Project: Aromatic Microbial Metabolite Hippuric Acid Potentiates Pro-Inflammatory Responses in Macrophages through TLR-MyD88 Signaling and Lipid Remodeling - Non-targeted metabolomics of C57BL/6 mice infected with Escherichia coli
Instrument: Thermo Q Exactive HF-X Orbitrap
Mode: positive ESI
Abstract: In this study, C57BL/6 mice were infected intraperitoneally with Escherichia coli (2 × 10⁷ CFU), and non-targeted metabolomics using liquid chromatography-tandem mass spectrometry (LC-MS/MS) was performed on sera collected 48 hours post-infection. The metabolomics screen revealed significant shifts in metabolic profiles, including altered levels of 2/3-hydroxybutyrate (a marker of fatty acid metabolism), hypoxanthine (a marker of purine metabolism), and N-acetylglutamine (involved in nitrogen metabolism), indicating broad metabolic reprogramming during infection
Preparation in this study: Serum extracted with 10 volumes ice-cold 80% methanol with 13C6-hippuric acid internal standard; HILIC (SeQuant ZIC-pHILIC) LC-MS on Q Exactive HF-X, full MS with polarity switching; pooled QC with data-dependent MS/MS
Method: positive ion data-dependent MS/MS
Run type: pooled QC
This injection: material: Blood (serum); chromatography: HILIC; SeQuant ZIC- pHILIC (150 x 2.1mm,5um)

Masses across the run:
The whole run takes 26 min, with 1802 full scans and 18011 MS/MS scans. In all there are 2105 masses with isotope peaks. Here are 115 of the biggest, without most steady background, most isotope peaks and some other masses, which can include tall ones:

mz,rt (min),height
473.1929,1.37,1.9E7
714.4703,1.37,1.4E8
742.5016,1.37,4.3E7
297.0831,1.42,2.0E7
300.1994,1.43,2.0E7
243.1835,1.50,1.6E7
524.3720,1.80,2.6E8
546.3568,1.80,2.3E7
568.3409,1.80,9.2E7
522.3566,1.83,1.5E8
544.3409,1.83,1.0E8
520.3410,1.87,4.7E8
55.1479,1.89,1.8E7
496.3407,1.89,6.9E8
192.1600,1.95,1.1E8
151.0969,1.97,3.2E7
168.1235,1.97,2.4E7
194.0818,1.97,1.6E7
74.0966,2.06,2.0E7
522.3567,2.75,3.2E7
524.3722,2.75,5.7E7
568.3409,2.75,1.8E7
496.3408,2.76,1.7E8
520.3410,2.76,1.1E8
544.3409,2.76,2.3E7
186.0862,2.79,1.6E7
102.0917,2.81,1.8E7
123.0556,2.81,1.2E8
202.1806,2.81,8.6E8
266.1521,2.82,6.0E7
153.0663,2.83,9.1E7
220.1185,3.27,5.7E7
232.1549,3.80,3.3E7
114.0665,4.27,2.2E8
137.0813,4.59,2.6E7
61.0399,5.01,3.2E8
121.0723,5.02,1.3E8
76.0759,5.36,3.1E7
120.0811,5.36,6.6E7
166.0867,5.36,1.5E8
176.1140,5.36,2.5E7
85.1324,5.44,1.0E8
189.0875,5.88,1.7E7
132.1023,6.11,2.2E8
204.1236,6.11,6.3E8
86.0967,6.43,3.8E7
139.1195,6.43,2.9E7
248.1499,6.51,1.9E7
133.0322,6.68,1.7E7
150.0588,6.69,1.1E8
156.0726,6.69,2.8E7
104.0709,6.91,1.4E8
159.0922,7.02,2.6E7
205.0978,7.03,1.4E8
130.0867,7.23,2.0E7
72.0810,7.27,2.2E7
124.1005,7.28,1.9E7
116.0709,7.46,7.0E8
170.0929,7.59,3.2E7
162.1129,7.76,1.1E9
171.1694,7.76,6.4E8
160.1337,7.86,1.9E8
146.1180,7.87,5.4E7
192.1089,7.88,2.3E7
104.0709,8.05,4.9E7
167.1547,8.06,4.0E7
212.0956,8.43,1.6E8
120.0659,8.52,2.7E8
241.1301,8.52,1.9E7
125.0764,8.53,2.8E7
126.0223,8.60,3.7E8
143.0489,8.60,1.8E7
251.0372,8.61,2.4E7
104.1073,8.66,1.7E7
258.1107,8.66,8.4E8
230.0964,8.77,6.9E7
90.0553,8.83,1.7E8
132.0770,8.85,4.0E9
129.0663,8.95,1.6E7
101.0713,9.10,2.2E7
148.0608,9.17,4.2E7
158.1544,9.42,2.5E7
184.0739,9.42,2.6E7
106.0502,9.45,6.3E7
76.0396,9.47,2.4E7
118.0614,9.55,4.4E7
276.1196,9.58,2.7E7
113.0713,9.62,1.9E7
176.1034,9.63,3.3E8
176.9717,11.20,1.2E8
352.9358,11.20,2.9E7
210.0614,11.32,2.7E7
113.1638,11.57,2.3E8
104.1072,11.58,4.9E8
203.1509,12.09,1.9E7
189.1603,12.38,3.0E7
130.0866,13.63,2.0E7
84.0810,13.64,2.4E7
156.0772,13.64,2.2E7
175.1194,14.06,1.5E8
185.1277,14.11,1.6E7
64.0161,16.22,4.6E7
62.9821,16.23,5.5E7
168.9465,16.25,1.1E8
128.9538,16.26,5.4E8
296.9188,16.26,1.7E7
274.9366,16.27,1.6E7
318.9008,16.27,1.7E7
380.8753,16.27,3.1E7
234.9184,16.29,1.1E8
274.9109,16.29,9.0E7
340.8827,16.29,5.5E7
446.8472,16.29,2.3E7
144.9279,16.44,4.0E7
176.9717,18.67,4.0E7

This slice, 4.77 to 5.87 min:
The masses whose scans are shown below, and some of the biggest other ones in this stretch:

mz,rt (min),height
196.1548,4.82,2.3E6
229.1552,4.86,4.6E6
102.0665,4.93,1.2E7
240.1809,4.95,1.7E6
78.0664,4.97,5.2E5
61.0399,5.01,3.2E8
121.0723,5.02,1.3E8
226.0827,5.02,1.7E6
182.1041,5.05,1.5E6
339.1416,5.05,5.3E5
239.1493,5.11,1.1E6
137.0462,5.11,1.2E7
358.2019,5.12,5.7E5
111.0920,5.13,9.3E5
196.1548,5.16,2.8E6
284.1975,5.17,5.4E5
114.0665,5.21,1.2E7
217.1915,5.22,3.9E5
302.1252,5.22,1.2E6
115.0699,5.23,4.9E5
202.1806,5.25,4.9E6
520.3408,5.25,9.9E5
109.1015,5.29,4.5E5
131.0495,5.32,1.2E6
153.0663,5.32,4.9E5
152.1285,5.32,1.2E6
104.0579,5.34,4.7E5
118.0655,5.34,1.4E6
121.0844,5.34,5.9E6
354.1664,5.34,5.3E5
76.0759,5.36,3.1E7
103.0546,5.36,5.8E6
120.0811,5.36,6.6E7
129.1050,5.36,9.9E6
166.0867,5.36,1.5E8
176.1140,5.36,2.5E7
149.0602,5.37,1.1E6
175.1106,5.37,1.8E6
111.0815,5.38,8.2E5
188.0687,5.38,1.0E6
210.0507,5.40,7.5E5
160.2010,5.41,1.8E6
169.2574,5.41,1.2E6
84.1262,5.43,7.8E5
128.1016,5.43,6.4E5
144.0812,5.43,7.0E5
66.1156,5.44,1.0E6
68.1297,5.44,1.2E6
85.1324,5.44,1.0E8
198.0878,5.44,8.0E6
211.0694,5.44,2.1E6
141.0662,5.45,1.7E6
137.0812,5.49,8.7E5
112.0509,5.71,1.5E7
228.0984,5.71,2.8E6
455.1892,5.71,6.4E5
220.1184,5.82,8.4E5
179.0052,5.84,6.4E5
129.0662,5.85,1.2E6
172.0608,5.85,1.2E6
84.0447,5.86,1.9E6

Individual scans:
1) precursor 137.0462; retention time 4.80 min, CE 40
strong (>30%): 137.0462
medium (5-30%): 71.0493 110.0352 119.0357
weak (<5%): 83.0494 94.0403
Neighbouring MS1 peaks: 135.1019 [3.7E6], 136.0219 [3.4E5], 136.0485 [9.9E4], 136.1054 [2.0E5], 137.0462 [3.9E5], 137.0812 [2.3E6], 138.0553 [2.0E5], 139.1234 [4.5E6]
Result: Peaks explained: 119.0357 C5H3N4+, 110.0352 C4H4N3O+, 94.0403 C4H4N3+. Ion C5H5N4O+, likely [M+H]+ of C5H4N4O; structure open.
Possible structures for C5H4N4O [M+H]+ (probability): Hypoxanthine, Oc1ncnc2nc[nH]c12: 41%; Allopurinol, Oc1ncnc2n[nH]cc12: 10%; 2-Hydroxypurine, O=c1ncc2[nH]cnc2[nH]1: 7%; none of these: 42%

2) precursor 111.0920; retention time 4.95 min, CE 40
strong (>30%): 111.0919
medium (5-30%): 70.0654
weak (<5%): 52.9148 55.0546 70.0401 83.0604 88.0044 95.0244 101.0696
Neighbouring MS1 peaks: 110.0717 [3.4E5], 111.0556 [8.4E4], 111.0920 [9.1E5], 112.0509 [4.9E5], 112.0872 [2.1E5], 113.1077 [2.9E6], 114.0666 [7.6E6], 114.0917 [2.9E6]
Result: Fragments: 83.0604 C4H7N2+, 70.0654 C4H8N+, 55.0546 C4H7+. Composition C6H11N2+; not identified further.

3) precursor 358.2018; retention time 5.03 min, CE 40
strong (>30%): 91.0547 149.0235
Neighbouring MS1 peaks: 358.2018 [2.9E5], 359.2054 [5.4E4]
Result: Composition C21H28NO4+; not identified further.

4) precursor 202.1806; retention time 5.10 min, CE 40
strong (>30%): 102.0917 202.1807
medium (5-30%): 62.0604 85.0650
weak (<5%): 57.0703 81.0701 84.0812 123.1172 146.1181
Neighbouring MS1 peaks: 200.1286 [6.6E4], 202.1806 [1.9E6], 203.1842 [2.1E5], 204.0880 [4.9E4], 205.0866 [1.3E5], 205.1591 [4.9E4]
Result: Characteristic ions: 84.0812 tetrahydropyridinium (piperidine type). [M+H]+, C11H23NO2, CC1(C)CC(O)CC(C)(C)N1CCO, 4-Hydroxy-1-(2-hydroxyethyl)-2,2,6,6-tetramethylpiperidine [level 2]

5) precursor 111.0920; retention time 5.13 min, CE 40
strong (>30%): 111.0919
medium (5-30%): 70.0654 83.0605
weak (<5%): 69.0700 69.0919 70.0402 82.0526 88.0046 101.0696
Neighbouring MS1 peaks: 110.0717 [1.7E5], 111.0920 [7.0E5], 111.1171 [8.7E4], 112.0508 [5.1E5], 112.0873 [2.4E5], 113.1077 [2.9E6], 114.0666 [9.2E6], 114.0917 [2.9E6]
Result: Assigned ions: 83.0605 C4H7N2+, 70.0654 C4H8N+, 69.0700 C5H9+. Composition C6H11N2+; not identified further.

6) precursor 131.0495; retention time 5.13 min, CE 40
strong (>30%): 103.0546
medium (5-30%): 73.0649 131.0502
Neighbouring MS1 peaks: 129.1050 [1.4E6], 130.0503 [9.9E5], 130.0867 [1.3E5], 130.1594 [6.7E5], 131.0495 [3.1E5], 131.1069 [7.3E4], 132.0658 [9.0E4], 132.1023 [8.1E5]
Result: Mass differences fit CO to 103.0546. Ion C9H7O+, likely [M+H]+ of C9H6O; structure open. A better scan would help confirm this.

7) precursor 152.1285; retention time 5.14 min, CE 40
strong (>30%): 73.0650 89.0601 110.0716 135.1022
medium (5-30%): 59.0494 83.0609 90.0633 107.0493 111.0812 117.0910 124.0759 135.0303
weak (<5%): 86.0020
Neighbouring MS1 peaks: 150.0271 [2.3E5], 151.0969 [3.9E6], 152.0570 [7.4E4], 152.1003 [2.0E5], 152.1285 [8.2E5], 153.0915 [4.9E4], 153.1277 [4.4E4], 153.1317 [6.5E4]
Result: Mass differences fit NH3 to 135.1022, H2O + NH3 to 117.0910. [M+NH4]+ of C6H14O3, probably 2-(2-Ethoxyethoxy)ethanol, CCOCCOCCO.
Possible structures for C6H14O3 [M+NH4]+ (probability): 2-(2-Ethoxyethoxy)ethanol, CCOCCOCCO: 75%; none of these: 25%

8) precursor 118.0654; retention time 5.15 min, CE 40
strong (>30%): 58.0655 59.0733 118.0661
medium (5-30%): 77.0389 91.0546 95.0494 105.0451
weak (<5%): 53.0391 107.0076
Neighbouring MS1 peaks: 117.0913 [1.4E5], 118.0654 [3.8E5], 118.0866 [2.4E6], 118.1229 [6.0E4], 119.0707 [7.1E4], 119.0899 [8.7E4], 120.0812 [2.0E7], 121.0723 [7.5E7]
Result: Composition C8H8N+; not identified further. The spectrum may be mixed.

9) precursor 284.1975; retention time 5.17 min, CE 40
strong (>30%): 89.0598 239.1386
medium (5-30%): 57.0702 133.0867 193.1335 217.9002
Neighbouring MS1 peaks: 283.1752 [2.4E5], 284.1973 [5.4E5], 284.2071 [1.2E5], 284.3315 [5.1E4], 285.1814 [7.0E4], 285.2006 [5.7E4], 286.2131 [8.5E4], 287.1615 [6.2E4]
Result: Mass differences fit C2H7N to 239.1386, C3H9NO2 to 193.1335. Ion formula probably C14H26N3O3+.

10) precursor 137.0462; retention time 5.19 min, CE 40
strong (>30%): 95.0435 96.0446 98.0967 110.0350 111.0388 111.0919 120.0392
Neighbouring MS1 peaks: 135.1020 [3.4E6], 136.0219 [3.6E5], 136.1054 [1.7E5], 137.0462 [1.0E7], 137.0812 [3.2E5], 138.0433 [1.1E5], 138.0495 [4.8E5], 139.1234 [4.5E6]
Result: Mass differences fit HCN to 110.0350. Composition C5H5N4O+; not identified further. A better scan would help confirm this. Much of the strong signal is not assigned to this ion.

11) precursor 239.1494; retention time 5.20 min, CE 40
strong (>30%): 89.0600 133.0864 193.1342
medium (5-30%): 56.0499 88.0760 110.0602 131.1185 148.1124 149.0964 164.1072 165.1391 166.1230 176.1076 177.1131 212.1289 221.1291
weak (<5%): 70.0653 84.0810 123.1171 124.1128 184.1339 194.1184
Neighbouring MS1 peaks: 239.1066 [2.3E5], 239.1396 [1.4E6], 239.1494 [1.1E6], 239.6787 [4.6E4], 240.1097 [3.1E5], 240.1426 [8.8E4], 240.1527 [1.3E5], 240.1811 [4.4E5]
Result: Fragments with one fitting formula: 166.1230 C10H16NO+, 165.1391 C10H17N2+, 133.0864 C6H13O3+, 89.0600 C4H9O2+, 56.0499 C3H6N+. Often a marker: 133.0864 (polyethylene glycol unit), 89.0600 (polyethylene glycol unit); isomers are possible. Formula: undetermined. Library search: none. The spectrum may be mixed.

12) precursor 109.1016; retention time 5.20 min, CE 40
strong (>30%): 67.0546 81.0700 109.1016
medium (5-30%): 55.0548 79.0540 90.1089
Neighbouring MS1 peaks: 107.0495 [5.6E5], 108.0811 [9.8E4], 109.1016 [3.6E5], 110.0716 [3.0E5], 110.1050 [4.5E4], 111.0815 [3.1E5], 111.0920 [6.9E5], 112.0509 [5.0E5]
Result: Composition C8H13+; not identified further. May be an in-source fragment.

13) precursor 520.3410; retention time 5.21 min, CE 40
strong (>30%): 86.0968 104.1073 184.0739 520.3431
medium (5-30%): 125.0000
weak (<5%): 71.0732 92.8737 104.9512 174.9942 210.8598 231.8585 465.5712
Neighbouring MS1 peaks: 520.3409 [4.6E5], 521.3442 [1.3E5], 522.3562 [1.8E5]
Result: lysophosphatidylcholine; LPC 18:2; C26H50NO7P; [M+H]+.

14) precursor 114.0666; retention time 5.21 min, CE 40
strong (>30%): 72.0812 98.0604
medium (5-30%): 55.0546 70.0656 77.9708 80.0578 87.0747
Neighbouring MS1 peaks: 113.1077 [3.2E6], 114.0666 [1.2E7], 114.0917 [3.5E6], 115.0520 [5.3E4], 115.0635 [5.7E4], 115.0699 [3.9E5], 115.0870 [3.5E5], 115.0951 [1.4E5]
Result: Composition C4H8N3O+; not identified further. A better scan would help confirm this. Much of the strong signal is not assigned to this ion.

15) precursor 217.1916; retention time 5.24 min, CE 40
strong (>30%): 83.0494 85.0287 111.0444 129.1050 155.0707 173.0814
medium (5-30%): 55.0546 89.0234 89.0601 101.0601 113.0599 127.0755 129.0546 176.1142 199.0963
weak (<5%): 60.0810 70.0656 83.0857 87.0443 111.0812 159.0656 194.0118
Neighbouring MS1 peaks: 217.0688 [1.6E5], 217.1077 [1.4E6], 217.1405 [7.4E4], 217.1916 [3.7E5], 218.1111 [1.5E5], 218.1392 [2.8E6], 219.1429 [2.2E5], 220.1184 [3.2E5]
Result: Fragments with one fitting formula: 101.0601 C5H9O2+, 89.0601 C4H9O2+, 55.0546 C4H7+. Formula: undetermined. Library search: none. The spectrum may be mixed.

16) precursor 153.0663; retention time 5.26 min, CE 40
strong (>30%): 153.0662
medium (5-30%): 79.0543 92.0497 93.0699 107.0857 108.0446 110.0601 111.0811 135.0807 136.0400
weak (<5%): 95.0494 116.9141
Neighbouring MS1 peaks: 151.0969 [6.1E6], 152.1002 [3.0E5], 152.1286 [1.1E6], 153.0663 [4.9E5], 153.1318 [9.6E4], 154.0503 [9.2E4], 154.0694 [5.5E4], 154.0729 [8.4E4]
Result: Assigned ions: 136.0400 C7H6NO2+, 110.0601 C6H8NO+, 108.0446 C6H6NO+. Ion C7H9N2O2+, likely [M+H]+ of C7H8N2O2; structure open.
Possible structures for C7H8N2O2 [M+H]+ (probability): N1-Methyl-4-pyridone-3-carboxamide, Cn1ccc(=O)c(C(N)=O)c1: 22%; 5-methyl-4-oxo-3H-pyridine-3-carboxamide, CC1=CN=CC(C(N)=O)C1=O: 9%; 3-Amino-4-hydroxybenzamide, NC(=O)c1ccc(O)c(N)c1: 4%; 6-methyl-4-oxo-1H-pyridine-3-carboxamide, Cc1cc(=O)c(C(N)=O)c[nH]1: 3%; 5-amino-2-hydroxybenzamide, NC(=O)c1cc(N)ccc1O: 3%; none of these: 59%

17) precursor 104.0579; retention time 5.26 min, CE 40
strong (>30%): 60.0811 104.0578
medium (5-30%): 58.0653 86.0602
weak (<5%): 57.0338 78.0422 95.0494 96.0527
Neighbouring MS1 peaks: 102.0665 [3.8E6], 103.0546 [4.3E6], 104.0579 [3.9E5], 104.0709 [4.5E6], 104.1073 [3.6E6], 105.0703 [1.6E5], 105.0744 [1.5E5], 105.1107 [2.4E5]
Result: Ion formula probably C8H7+. The selected precursor is its M+1 isotope peak. The spectrum may be mixed.

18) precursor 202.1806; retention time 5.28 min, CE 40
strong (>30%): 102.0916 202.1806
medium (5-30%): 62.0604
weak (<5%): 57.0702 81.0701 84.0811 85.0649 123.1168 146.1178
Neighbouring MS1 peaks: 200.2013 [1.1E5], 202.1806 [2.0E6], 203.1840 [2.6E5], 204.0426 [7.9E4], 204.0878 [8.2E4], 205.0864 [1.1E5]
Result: [M+H]+, C11H23NO2, CC1(C)CC(O)CC(C)(C)N1CCO, 4-Hydroxy-1-(2-hydroxyethyl)-2,2,6,6-tetramethylpiperidine [level 2]

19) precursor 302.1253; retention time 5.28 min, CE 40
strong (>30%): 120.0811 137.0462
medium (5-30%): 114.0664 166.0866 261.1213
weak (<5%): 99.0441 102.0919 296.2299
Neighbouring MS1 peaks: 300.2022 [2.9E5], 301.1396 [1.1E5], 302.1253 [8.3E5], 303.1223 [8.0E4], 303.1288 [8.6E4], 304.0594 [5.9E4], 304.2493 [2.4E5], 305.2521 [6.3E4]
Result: Ranked ion formulas (unconfirmed): C14H16N5O3+, score 0.75; C14H24NO2S2+, score 0.25. If right, neutral C14H15N5O3, [M+H]+. Under C14H16N5O3+: fragment formulas: 166.0866 C9H12NO2+, 137.0462 C5H5N4O+, 120.0811 C8H10N+. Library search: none.

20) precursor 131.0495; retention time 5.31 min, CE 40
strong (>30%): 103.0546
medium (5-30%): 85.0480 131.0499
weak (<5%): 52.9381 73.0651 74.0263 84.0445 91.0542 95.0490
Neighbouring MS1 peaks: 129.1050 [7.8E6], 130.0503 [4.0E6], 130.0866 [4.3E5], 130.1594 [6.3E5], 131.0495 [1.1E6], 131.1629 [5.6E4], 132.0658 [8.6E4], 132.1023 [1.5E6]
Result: Composition C9H7O+; not identified further.

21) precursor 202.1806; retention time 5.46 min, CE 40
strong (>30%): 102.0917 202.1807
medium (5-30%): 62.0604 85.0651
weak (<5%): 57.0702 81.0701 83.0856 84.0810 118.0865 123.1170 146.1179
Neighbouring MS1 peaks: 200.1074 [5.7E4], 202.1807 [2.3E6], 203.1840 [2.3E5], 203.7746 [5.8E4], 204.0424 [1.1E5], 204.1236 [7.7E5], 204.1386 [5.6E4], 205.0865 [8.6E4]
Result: Assigned ions: 102.0917 C5H12NO+, 62.0604 C2H8NO+. C11H23NO2, seen as [M+H]+. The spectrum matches 4-Hydroxy-1-(2-hydroxyethyl)-2,2,6,6-tetramethylpiperidine, CC1(C)CC(O)CC(C)(C)N1CCO (MSI level 2).

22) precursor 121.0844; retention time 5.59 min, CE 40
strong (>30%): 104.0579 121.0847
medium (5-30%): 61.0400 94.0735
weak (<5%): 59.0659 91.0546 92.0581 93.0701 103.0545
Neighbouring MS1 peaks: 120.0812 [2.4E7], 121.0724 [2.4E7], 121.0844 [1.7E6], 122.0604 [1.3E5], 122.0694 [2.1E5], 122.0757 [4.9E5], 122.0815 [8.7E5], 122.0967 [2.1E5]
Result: Mass differences fit NH3 to 104.0579. Composition C8H10N+; not identified further. The selected precursor is its M+1 isotope peak. The spectrum may be mixed.

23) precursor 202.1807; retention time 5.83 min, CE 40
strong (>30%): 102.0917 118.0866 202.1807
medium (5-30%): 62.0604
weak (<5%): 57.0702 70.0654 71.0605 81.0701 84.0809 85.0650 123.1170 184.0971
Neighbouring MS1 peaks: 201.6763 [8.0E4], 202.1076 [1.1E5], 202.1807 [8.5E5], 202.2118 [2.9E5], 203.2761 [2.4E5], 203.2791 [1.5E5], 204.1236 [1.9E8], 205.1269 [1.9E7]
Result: Assigned ions: 118.0866 C5H12NO2+, 102.0917 C5H12NO+. [M+H]+ of C11H23NO2; a weak lead is 4-Hydroxy-1-(2-hydroxyethyl)-2,2,6,6-tetramethylpiperidine, CC1(C)CC(O)CC(C)(C)N1CCO or something close to it.
Possible structures for C11H23NO2 [M+H]+ (probability): 4-Hydroxy-1-(2-hydroxyethyl)-2,2,6,6-tetramethylpiperidine, CC1(C)CC(O)CC(C)(C)N1CCO: 37%; 1-(2-hydroxyethyl)-2,2,5,5-tetramethylpiperidin-4-ol, CC1(C)CN(CCO)C(C)(C)CC1O: 6%; 1-hydroxy-2,2,6-trimethyl-6-propylpiperidin-4-ol, CCCC1(C)CC(O)CC(C)(C)N1O: 4%; none of these: 53%

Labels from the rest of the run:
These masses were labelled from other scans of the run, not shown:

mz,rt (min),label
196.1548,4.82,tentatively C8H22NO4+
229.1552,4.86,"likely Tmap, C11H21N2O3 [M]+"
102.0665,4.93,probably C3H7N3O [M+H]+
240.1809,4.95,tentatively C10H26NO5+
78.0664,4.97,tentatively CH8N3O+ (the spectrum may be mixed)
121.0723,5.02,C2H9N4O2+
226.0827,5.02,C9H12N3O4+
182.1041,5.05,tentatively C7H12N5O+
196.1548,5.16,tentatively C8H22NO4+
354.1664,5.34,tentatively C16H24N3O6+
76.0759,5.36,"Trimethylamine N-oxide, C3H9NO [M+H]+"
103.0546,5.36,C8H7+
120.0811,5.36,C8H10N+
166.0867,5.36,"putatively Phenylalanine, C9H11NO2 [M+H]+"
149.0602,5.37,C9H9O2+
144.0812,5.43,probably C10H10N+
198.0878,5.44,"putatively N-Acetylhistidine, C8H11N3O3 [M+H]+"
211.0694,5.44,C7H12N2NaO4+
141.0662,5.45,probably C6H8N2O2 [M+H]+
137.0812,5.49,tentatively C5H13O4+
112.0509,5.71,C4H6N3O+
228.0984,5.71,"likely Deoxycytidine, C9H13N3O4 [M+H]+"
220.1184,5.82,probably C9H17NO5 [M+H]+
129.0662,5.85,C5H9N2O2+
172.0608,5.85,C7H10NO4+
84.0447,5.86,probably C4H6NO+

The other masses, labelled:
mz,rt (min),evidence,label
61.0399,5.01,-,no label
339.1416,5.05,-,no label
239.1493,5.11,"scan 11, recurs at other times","no label (perhaps background, or a peak's tail)"
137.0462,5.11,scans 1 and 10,probably C5H4N4O [M+H]+
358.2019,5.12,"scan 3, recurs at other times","C21H28NO4+ (perhaps background, or a peak's tail)"
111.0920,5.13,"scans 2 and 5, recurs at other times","C6H11N2+ (perhaps background, or a peak's tail)"
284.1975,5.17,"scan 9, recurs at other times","tentatively C14H26N3O3+ (perhaps background, or a peak's tail)"
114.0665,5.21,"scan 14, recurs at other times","probably C4H8N3O+ (the spectrum may be mixed) (perhaps background, or a peak's tail)"
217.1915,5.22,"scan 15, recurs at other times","no label (perhaps background, or a peak's tail)"
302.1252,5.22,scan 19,no label
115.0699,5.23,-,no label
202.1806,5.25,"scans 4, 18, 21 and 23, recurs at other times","putatively 4-Hydroxy-1-(2-hydroxyethyl)-2,2,6,6-tetramethylpiperidine, C11H23NO2 [M+H]+, usually a lab contaminant (perhaps background, or a peak's tail)"
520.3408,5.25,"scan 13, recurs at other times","LPC 18:2, C26H50NO7P [M+H]+ (perhaps background, or a peak's tail)"
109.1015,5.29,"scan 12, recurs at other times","C8H13+ (perhaps background, or a peak's tail)"
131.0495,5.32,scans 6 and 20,probably C9H6O [M+H]+
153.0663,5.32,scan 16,probably C7H8N2O2 [M+H]+
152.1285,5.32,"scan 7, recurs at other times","likely 2-(2-Ethoxyethoxy)ethanol, C6H14O3 [M+NH4]+, usually a lab contaminant (perhaps background, or a peak's tail)"
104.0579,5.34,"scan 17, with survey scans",probably an isotope peak of 103.0546
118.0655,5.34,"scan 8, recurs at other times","probably C8H8N+ (the spectrum may be mixed) (perhaps background, or a peak's tail)"
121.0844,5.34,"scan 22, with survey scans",probably an isotope peak of 120.0811
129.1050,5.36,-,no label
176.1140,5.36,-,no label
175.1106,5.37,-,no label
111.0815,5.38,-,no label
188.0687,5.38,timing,probably [M+Na]+ of the molecule that gives 166.0867 (putatively Phenylalanine)
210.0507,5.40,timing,probably [M+2Na-H]+ of the molecule that gives 166.0867 (putatively Phenylalanine)
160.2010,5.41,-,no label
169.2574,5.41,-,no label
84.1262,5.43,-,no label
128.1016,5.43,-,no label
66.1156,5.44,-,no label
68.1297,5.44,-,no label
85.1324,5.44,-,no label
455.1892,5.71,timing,probably [2M+H]+ of the molecule that gives 228.0984 (likely Deoxycytidine)
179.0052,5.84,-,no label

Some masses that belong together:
- At 5.36 min, 3 masses probably come from one molecule, putatively Phenylalanine (C9H11NO2): 166.0867 [M+H]+, 188.0687 [M+Na]+ and 210.0507 [M+2Na-H]+.
- At 5.71 min, 2 masses probably come from one molecule, likely Deoxycytidine (C9H13N3O4): 228.0984 [M+H]+ and 455.1892 [2M+H]+.